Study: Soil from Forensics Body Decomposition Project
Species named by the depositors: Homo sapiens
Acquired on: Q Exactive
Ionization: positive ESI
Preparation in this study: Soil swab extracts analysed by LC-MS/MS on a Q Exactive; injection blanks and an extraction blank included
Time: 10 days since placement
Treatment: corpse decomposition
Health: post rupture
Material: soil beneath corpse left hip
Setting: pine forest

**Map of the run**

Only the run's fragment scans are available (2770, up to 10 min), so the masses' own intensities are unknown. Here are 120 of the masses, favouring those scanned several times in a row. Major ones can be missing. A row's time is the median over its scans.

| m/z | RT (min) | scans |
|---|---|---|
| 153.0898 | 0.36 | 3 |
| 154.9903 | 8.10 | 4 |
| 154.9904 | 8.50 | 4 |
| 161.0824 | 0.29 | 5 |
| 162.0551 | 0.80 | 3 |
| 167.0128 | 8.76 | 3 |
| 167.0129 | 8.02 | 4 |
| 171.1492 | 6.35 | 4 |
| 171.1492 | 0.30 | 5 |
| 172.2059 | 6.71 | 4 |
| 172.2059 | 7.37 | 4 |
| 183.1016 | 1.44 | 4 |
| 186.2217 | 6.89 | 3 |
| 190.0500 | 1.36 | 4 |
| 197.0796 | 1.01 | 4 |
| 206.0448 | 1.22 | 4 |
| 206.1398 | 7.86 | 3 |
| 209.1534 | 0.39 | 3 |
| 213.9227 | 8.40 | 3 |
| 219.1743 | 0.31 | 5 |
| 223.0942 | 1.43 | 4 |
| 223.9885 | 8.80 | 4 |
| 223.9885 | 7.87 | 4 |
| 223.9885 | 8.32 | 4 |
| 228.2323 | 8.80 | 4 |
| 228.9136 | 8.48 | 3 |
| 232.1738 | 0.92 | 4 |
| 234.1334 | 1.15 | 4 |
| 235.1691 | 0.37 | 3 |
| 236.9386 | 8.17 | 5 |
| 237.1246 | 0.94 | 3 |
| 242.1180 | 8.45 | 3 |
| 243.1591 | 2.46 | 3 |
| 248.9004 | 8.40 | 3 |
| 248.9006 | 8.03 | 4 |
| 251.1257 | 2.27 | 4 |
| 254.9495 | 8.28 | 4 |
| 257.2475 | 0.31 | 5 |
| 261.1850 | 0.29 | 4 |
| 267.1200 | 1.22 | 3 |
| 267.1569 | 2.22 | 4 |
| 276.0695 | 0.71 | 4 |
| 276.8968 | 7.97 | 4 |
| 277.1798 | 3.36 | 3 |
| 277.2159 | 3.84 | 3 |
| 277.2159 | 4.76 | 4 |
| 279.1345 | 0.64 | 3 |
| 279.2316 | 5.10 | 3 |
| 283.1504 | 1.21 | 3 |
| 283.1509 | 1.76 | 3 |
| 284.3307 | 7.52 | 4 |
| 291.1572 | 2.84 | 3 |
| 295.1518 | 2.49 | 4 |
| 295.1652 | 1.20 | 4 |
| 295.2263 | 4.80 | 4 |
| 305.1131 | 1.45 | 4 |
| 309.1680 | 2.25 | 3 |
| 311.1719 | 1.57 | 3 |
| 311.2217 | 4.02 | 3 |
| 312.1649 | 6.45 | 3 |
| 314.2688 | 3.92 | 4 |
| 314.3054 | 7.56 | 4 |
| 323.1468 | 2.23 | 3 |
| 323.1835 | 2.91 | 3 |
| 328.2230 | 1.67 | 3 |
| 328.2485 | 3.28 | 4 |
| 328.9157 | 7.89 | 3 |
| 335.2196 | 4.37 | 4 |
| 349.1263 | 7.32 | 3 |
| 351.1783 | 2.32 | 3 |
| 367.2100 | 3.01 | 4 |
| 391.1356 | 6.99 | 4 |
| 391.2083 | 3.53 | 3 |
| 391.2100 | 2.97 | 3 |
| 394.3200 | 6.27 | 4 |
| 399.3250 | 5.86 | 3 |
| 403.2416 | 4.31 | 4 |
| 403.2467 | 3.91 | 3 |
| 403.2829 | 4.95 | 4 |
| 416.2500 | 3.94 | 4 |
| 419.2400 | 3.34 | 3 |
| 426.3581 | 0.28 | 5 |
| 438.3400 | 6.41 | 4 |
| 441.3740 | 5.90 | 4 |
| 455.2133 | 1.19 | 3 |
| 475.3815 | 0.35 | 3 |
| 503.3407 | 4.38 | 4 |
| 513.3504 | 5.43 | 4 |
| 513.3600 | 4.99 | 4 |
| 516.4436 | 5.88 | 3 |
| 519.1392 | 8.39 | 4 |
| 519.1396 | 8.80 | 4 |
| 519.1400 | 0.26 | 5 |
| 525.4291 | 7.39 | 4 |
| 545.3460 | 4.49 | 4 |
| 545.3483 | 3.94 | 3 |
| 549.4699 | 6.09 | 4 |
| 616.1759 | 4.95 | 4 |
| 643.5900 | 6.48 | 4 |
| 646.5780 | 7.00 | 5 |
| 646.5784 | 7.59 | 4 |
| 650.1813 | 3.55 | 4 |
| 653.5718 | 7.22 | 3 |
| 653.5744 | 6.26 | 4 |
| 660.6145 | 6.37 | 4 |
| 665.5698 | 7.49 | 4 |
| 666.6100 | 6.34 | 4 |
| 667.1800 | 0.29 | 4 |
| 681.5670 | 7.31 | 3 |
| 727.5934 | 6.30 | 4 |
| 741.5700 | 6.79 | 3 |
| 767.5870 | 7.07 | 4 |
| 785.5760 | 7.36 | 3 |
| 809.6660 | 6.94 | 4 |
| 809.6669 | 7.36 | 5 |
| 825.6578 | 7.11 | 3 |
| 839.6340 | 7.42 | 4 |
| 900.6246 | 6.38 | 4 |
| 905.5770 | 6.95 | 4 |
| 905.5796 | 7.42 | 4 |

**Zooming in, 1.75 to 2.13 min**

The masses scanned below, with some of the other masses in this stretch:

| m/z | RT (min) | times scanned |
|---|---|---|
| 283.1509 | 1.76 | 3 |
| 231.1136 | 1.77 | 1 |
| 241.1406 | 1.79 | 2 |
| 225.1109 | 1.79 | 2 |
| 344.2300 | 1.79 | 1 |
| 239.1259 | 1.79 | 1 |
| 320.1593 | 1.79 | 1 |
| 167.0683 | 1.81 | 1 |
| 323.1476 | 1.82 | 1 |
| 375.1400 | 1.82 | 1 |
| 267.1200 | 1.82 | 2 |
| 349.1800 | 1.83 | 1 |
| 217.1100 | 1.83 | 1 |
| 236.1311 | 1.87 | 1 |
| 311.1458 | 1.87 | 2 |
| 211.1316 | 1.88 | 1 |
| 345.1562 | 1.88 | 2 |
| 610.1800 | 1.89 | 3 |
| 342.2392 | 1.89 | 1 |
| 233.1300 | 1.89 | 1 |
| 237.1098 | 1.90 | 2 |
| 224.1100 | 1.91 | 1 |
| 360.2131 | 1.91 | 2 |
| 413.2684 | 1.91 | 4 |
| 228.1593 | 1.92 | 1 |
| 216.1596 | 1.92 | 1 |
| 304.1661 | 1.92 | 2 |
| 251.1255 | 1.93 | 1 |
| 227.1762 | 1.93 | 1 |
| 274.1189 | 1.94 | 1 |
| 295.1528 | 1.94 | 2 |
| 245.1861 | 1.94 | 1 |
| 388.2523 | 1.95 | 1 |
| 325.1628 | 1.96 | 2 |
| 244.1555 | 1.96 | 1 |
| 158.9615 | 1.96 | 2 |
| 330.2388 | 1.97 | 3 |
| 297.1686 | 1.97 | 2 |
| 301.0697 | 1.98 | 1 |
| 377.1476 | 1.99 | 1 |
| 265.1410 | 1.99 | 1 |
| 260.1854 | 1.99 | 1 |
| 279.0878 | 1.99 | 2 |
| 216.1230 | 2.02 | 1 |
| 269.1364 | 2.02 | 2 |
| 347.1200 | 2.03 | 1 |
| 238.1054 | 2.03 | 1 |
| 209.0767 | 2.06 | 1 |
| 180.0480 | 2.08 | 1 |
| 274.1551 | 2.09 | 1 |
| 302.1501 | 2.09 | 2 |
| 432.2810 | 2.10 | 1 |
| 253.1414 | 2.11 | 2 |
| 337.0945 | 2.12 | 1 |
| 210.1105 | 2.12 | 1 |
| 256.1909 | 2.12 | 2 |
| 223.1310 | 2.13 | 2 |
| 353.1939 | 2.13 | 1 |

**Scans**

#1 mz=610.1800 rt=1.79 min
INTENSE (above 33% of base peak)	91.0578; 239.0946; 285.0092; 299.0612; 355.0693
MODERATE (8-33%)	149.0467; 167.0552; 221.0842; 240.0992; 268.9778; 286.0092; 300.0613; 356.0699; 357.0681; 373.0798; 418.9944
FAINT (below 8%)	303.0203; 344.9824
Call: Likely siloxane background ion.

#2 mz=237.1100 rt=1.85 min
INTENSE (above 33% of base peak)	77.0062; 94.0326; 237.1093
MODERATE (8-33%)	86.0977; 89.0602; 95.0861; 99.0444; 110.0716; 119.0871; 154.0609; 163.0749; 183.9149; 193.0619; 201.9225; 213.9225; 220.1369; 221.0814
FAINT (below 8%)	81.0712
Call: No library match. Formula: undetermined. Low-mass fragments fit 154.0609 C6H8N3O2+, 95.0861 C7H11+, 89.0602 C4H9O2+, 81.0712 C6H9+.

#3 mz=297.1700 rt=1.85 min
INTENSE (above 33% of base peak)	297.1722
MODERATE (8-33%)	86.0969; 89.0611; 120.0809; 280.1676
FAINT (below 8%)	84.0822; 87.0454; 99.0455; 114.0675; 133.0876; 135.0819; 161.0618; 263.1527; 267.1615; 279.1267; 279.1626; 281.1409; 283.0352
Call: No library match. Formula: undetermined. Mass differences fit CH2O to 267.1615. Low-mass fragments fit 120.0809 C8H10N+, 86.0969 C5H12N+.

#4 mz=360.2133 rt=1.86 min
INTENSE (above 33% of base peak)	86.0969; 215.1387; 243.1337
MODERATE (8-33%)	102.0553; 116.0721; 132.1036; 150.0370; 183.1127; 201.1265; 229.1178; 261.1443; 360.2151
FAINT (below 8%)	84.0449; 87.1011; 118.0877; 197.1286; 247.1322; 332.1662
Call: Tentatively Ile-Glu-Val, CCC(C)C(N)C(=O)NC(CCC(=O)O)C(=O)NC(C(=O)O)C(C)C or a related isomer (C16H29N3O6, [M+H]+).
Peak formulas, by exact mass:
360.2151 C16H30N3O6+ precursor
261.1443 C11H21N2O5+ (loss of C5H9NO)
243.1337 C11H19N2O4+ (loss of C5H11NO2)
229.1178 C10H17N2O4+ (loss of C6H13NO2)
215.1387 C10H19N2O3+ (loss of C6H11NO3)
201.1265 C14H17O+
197.1286 C10H17N2O2+ (loss of C6H13NO4)
183.1127 C9H15N2O2+ (loss of C7H15NO4)
102.0553 C4H8NO2+
86.0969 C5H12N+
84.0449 C4H6NO+
Possible structures for C16H29N3O6 [M+H]+ (probability):
Ile-Glu-Val, CCC(C)C(N)C(=O)NC(CCC(=O)O)C(=O)NC(C(=O)O)C(C)C 43%
Leu-Glu-Val, CC(C)CC(N)C(=O)NC(CCC(=O)O)C(=O)NC(C(=O)O)C(C)C 9%
not listed 48%

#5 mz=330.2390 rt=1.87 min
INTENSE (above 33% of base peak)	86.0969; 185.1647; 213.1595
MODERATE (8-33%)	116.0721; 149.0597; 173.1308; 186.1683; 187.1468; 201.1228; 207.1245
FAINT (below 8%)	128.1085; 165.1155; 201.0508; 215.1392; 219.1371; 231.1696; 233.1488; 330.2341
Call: Tentatively Ile-Val-Val, CCC(C)C(N)C(=O)NC(C(=O)NC(C(=O)O)C(C)C)C(C)C or a related isomer (C16H31N3O4, [M+H]+). This scan alone may not settle the call.
Peak formulas, by exact mass:
233.1488 C10H21N2O4+ (loss of C6H11N)
231.1696 C11H23N2O3+ (loss of C5H9NO)
219.1371 C14H19O2+
215.1392 C10H19N2O3+ (loss of C6H13NO)
213.1595 C11H21N2O2+ (loss of C5H11NO2)
201.1228 C9H17N2O3+ (loss of C7H15NO)
185.1647 C10H21N2O+ (loss of C6H11NO3)
149.0597 C9H9O2+
86.0969 C5H12N+
Possible structures for C16H31N3O4 [M+H]+ (probability):
Ile-Val-Val, CCC(C)C(N)C(=O)NC(C(=O)NC(C(=O)O)C(C)C)C(C)C 14%
Leu-Val-Val, CC(C)CC(N)C(=O)NC(C(=O)NC(C(=O)O)C(C)C)C(C)C 8%
not listed 78%

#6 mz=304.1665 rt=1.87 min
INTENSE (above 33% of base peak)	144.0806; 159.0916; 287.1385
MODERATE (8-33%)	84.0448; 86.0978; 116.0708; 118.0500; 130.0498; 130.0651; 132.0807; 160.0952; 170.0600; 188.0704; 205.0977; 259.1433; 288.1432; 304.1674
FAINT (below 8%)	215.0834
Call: Tentatively tryptophylvaline, CC(C)C(NC(=O)C(N)Cc1c[nH]c2ccccc12)C(=O)O or a related isomer (C16H21N3O3, [M+H]+). Likely class: Carboxylic acids and derivatives.
Peak formulas, by exact mass:
304.1674 C16H22N3O3+ precursor
287.1385 C16H19N2O3+ (loss of NH3)
259.1433 C15H19N2O2+ (loss of CH3NO)
215.0834 C12H11N2O2+ (loss of C4H11NO)
205.0977 C11H13N2O2+ (loss of C5H9NO)
188.0704 C11H10NO2+ (loss of C5H12N2O)
170.0600 C11H8NO+ (loss of C5H14N2O2)
159.0916 C10H11N2+ (loss of C6H11NO3)
144.0806 C10H10N+ (loss of C6H12N2O3)
132.0807 C9H10N+ (loss of C7H12N2O3)
130.0651 C9H8N+ (loss of C7H14N2O3)
130.0498 C5H8NO3+ (loss of C11H14N2)
118.0500 C4H8NO3+ (loss of C12H14N2)
116.0708 C5H10NO2+ (loss of C11H12N2O)
84.0448 C4H6NO+

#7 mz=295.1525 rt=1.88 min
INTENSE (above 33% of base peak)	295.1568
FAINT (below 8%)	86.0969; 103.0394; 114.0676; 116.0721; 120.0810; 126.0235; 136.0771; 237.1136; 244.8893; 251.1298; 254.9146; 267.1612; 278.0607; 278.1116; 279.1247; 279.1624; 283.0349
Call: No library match. Formula: undetermined. Low-mass fragments fit 136.0771 C8H10NO+, 120.0810 C8H10N+, 103.0394 C4H7O3+, 86.0969 C5H12N+.

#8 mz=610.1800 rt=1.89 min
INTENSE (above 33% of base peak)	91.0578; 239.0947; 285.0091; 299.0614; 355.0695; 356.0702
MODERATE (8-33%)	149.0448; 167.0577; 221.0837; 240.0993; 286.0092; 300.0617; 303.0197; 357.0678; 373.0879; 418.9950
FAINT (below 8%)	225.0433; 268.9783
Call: Likely siloxane background ion.

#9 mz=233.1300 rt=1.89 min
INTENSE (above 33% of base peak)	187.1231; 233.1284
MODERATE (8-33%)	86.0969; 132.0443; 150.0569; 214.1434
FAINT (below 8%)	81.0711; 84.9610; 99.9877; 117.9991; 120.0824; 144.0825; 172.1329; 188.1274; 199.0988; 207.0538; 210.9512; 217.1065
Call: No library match. Formula: undetermined. Low-mass fragments fit 86.0969 C5H12N+, 81.0711 C6H9+.

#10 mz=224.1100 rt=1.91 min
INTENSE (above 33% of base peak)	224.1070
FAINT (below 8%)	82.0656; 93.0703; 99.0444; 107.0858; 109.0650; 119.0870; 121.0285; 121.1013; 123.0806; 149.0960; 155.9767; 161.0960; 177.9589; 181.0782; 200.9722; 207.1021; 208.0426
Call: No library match. Formula: undetermined. Low-mass fragments fit 107.0858 C8H11+, 93.0703 C7H9+, 82.0656 C5H8N+.

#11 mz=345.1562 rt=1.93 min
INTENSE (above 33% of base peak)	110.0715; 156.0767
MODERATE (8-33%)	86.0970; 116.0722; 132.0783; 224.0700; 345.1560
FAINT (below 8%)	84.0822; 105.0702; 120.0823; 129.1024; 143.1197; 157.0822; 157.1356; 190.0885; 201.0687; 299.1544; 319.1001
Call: Ion C17H21N4O4+, likely [M+H]+ of C17H20N4O4; structure open. Likely class: Carboxylic acids and derivatives.
Peak formulas, by exact mass:
345.1560 C17H21N4O4+ precursor
224.0700 C14H10NO2+ (loss of C3H11N3O2)
156.0767 C6H10N3O2+ (loss of C11H11NO2)
129.1024 C6H13N2O+
110.0715 C5H8N3+
105.0702 C8H9+
86.0970 C5H12N+
Possible structures for C17H20N4O4 [M+H]+ (probability):
O=C(CC(=O)NC(Cc1cnc[nH]1)C(=O)O)NCCc1ccccc1 (in silico) 22%
not listed 78%

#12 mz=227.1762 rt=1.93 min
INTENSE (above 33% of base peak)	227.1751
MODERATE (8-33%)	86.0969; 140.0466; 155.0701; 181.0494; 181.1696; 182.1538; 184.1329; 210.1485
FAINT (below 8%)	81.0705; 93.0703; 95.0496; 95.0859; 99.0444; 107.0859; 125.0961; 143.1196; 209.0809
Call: Best ion formula, uncertain: C12H23N2O2+. This ion alone may not settle the call.
Peak formulas, by exact mass:
227.1751 C12H23N2O2+ precursor
210.1485 C12H20NO2+ (loss of NH3)
184.1329 C10H18NO2+ (loss of C2H5N)
182.1538 C11H20NO+ (loss of CH3NO)
181.1696 C11H21N2+ (loss of CH2O2)
125.0961 C8H13O+ (loss of C4H10N2O)
107.0859 C8H11+ (loss of C4H12N2O2)
99.0444 C5H7O2+ (loss of C7H16N2)
95.0859 C7H11+ (loss of C5H12N2O2)
95.0496 C6H7O+ (loss of C6H16N2O)
93.0703 C7H9+ (loss of C5H14N2O2)
86.0969 C5H12N+ (loss of C7H11NO2)
81.0705 C6H9+ (loss of C6H14N2O2)

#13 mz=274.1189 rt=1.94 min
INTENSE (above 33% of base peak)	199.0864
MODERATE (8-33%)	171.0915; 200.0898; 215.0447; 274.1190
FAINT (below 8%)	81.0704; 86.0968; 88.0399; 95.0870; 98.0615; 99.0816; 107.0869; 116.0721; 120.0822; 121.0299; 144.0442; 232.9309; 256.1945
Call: Best ion formula, uncertain: C14H16N3O3+.
Peak formulas, by exact mass:
274.1190 C14H16N3O3+ precursor
215.0447 C11H7N2O3+ (loss of C3H9N)
199.0864 C12H11N2O+ (loss of C2H5NO2)
171.0915 C11H11N2+ (loss of C3H5NO3)

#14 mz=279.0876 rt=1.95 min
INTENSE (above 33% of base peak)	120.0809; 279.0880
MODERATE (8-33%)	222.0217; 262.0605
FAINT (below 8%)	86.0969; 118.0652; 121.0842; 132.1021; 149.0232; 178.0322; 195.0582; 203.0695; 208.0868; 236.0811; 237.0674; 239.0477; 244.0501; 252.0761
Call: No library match. Tentative formulas, best first: C15H11N4O2+, score 0.68. The first would be C15H10N4O2 as [M+H]+. If C15H11N4O2+: fragment formulas: 262.0605 C15H8N3O2+, 252.0761 C14H10N3O2+, 237.0674 C14H9N2O2+, 236.0811 C14H10N3O+, 208.0868 C13H10N3+. Mass differences fit H2O + NH3 to 244.0501.

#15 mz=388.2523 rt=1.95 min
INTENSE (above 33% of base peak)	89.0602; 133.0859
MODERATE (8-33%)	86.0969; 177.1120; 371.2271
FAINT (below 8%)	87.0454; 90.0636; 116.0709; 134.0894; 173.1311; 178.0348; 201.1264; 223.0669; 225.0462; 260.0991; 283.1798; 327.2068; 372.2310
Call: Composition C16H38NO9+; not identified further. Likely class: Organooxygen compounds.
Peak formulas, by exact mass:
371.2271 C16H35O9+ (loss of NH3)
260.0991 C7H18NO9+ (loss of C9H20)
177.1120 C8H17O4+
89.0602 C4H9O2+

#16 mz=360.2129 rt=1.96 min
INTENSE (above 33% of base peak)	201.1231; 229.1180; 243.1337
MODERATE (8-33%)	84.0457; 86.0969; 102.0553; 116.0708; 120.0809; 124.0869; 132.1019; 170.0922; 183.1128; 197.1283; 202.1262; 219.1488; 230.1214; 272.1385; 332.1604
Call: Ion C16H30N3O6+, likely [M+H]+ of C16H29N3O6; structure open.
Peak formulas, by exact mass:
272.1385 C15H18N3O2+
243.1337 C11H19N2O4+ (loss of C5H11NO2)
229.1180 C10H17N2O4+ (loss of C6H13NO2)
219.1488 C13H19N2O+
201.1231 C9H17N2O3+ (loss of C7H13NO3)
197.1283 C10H17N2O2+ (loss of C6H13NO4)
183.1128 C9H15N2O2+ (loss of C7H15NO4)
170.0922 C7H12N3O2+ (loss of C9H18O4)
132.1019 C6H14NO2+
124.0869 C6H10N3+
120.0809 C8H10N+
116.0708 C5H10NO2+
102.0553 C4H8NO2+
86.0969 C5H12N+

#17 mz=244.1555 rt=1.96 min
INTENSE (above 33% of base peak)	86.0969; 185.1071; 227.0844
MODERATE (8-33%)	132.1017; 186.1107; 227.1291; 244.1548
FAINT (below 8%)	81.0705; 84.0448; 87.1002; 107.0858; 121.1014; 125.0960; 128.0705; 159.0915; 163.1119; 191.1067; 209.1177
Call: Best ion formula, uncertain: C12H22NO4+. The call may need more than this one scan.

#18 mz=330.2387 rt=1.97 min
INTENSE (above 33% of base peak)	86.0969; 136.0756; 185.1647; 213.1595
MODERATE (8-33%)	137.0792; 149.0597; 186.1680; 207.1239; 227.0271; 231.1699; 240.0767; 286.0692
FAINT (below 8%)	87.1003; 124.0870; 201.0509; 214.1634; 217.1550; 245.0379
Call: Tentatively Ile-Val-Val, CCC(C)C(N)C(=O)NC(C(=O)NC(C(=O)O)C(C)C)C(C)C or a related isomer (C16H31N3O4, [M+H]+).
Peak formulas, by exact mass:
231.1699 C11H23N2O3+ (loss of C5H9NO)
217.1550 C10H21N2O3+ (loss of C6H11NO)
213.1595 C11H21N2O2+ (loss of C5H11NO2)
185.1647 C10H21N2O+ (loss of C6H11NO3)
149.0597 C9H9O2+
136.0756 C8H10NO+
124.0870 C6H10N3+
86.0969 C5H12N+
Possible structures for C16H31N3O4 [M+H]+ (probability):
Ile-Val-Val, CCC(C)C(N)C(=O)NC(C(=O)NC(C(=O)O)C(C)C)C(C)C 17%
Leu-Val-Val, CC(C)CC(N)C(=O)NC(C(=O)NC(C(=O)O)C(C)C)C(C)C 9%
Val-Leu-Val, CC(C)CC(NC(=O)C(N)C(C)C)C(=O)NC(C(=O)O)C(C)C 3%
not listed 71%

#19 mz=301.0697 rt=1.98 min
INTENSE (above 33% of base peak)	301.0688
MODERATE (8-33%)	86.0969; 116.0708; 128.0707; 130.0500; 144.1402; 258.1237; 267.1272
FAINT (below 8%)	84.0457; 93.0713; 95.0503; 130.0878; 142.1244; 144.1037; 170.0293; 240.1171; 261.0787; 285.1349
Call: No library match. Formula: undetermined. Low-mass fragments fit 130.0500 C5H8NO3+, 116.0708 C5H10NO2+, 95.0503 C6H7O+, 86.0969 C5H12N+.

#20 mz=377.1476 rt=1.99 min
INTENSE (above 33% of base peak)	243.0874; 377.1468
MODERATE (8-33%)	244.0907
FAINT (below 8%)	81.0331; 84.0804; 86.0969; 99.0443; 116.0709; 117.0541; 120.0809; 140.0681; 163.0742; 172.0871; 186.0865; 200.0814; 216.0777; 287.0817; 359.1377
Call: Level 3: C17H20N4O6 | [M+H]+ | Riboflavin or isomer | c1(C)cc2nc3c(=O)[nH]c(=O)nc-3n(CC(O)C(O)C(O)CO)c2cc1C. Belongs to Pteridines and derivatives.
Peak formulas, by exact mass:
377.1468 C17H21N4O6+ precursor
359.1377 C17H19N4O5+ (loss of H2O)
216.0777 C11H10N3O2+ (loss of C6H11NO4)
200.0814 C11H10N3O+ (loss of C6H11NO5)
172.0871 C10H10N3+
117.0541 C5H9O3+
99.0443 C5H7O2+
81.0331 C5H5O+

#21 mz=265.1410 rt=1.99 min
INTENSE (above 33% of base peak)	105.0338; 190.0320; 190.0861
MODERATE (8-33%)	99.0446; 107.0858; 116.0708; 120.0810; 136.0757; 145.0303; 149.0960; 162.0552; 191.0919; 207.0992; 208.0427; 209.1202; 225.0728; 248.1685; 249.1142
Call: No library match. Formula: undetermined. Low-mass fragments fit 120.0810 C8H10N+, 116.0708 C5H10NO2+, 107.0858 C8H11+, 99.0446 C5H7O2+.

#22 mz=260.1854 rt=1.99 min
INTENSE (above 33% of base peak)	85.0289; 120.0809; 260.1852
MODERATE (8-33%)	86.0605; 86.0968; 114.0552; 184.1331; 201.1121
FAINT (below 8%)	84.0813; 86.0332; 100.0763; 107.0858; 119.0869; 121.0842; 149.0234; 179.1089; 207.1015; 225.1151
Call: Composition C13H26NO4+; not identified further.
Peak formulas, by exact mass:
260.1852 C13H26NO4+ precursor
201.1121 C10H17O4+ (loss of C3H9N)
184.1331 C10H18NO2+ (loss of C3H8O2)
120.0809 C8H10N+
119.0869 C9H11+
114.0552 C5H8NO2+ (loss of C8H18O2)
107.0858 C8H11+
100.0763 C5H10NO+ (loss of C8H16O3)
86.0968 C5H12N+ (loss of C8H14O4)
86.0605 C4H8NO+ (loss of C9H18O3)
85.0289 C4H5O2+ (loss of C9H21NO2)
84.0813 C5H10N+ (loss of C8H16O4)

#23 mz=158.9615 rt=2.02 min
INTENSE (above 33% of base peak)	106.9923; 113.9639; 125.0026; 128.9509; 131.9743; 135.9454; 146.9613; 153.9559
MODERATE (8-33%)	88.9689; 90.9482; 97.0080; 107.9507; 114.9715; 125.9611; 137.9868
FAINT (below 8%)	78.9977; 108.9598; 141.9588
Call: Likely salt cluster ion.

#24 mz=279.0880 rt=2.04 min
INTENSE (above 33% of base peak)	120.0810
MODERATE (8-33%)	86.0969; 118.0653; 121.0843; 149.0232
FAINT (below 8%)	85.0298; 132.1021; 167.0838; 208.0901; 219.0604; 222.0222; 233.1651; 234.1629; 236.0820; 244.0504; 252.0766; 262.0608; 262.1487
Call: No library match. Formula: undetermined. Low-mass fragments fit 120.0810 C8H10N+, 118.0653 C8H8N+.

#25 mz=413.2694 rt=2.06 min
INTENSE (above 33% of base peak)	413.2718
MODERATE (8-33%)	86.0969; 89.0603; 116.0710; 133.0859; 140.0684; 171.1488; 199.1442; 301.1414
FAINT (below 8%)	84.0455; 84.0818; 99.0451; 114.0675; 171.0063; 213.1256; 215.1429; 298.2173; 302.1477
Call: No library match. Formula: undetermined. Low-mass fragments fit 116.0710 C5H10NO2+, 99.0451 C5H7O2+, 89.0603 C4H9O2+, 86.0969 C5H12N+, 84.0818 C5H10N+, 84.0455 C4H6NO+.

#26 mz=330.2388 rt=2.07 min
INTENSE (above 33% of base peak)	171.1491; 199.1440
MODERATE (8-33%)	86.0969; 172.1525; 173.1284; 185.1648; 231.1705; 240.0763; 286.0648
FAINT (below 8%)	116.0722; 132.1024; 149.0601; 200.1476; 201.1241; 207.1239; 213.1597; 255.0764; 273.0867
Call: Ion C16H32N3O4+, likely [M+H]+ of C16H31N3O4; structure open.
Peak formulas, by exact mass:
231.1705 C11H23N2O3+ (loss of C5H9NO)
213.1597 C11H21N2O2+ (loss of C5H11NO2)
201.1241 C9H17N2O3+ (loss of C7H15NO)
199.1440 C10H19N2O2+ (loss of C6H13NO2)
185.1648 C10H21N2O+ (loss of C6H11NO3)
173.1284 C8H17N2O2+ (loss of C8H15NO2)
171.1491 C9H19N2O+ (loss of C7H13NO3)
149.0601 C9H9O2+
132.1024 C6H14NO2+ (loss of C10H18N2O2)
86.0969 C5H12N+
Possible structures for C16H31N3O4 [M+H]+ (probability):
Val-Val-Ile, CCC(C)C(NC(=O)C(NC(=O)C(N)C(C)C)C(C)C)C(=O)O 6%
Val-Val-Leu, CC(C)CC(NC(=O)C(NC(=O)C(N)C(C)C)C(C)C)C(=O)O 4%
not listed 90%

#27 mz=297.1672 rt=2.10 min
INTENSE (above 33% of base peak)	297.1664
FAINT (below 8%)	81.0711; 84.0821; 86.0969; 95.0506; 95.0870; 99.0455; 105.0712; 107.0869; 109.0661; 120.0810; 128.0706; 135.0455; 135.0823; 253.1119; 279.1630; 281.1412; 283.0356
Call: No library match. Formula: undetermined. Low-mass fragments fit 120.0810 C8H10N+, 105.0712 C8H9+, 86.0969 C5H12N+, 81.0711 C6H9+.

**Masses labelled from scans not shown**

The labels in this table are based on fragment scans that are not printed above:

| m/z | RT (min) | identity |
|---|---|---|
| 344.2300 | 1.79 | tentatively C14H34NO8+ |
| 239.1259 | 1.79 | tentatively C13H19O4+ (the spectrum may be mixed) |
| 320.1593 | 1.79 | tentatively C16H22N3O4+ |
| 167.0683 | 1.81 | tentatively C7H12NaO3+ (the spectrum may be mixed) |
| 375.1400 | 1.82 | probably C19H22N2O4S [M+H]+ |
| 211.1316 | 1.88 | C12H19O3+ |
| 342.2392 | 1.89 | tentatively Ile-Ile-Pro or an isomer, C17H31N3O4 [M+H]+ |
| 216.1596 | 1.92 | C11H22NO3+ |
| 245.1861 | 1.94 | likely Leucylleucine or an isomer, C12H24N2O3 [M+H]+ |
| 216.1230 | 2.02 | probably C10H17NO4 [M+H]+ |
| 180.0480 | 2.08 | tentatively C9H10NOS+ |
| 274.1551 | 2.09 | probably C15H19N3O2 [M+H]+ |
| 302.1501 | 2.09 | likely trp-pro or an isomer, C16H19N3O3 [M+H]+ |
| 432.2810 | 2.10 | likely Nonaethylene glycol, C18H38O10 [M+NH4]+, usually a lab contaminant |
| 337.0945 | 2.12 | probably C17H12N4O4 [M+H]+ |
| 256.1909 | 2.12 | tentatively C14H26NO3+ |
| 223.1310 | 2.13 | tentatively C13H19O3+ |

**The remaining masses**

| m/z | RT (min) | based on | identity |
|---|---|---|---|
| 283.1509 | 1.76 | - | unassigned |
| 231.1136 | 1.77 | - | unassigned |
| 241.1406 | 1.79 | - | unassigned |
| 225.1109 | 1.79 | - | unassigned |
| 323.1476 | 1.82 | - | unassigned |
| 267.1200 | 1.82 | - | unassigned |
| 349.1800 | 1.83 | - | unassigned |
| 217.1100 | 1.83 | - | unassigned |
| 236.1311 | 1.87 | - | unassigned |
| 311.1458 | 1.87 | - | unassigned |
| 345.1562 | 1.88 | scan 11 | probably C17H20N4O4 [M+H]+ |
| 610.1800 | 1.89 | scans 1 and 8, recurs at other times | probably a siloxane background ion (perhaps background, or a peak's tail) |
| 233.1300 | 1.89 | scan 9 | unassigned |
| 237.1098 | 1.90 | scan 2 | unassigned |
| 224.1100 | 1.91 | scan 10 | unassigned |
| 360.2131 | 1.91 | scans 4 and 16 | tentatively Ile-Glu-Val or an isomer, C16H29N3O6 [M+H]+ |
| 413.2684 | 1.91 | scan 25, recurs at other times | unassigned (perhaps background, or a peak's tail) |
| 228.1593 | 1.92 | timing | probably [M+H-NH3]+ of the molecule that gives 245.1861 (likely Leucylleucine or an isomer) |
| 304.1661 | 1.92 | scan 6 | tentatively tryptophylvaline or an isomer, C16H21N3O3 [M+H]+ |
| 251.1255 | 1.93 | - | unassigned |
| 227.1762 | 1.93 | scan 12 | tentatively C12H23N2O2+ |
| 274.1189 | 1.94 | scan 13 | tentatively C14H16N3O3+ |
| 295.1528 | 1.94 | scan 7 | unassigned |
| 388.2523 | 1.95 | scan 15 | C16H38NO9+ |
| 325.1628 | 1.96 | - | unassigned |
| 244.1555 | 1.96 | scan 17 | tentatively C12H22NO4+ |
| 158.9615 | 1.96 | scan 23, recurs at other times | probably a salt cluster ion (perhaps background, or a peak's tail) |
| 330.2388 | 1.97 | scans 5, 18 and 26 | tentatively Ile-Val-Val or an isomer, C16H31N3O4 [M+H]+ |
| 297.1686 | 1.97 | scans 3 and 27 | unassigned |
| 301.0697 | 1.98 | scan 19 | unassigned |
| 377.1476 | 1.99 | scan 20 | tentatively Riboflavin or an isomer, C17H20N4O6 [M+H]+ |
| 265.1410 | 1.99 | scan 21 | unassigned |
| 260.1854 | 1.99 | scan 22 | C13H26NO4+ |
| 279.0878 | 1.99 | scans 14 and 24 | unassigned |
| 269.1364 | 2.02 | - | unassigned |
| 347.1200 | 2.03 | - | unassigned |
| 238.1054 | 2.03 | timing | probably [M+Na]+ of the molecule that gives 216.1230 (C10H17NO4) |
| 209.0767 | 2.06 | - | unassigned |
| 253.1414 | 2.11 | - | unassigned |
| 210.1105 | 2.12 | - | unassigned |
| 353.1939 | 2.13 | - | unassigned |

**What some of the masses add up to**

- At 1.94 min, 2 masses probably come from one molecule, likely Leucylleucine or an isomer (C12H24N2O3): 245.1861 [M+H]+ and 228.1593 [M+H-NH3]+.
- At 2.02 min, 2 masses probably come from one molecule, C10H17NO4: 216.1230 [M+H]+ and 238.1054 [M+Na]+.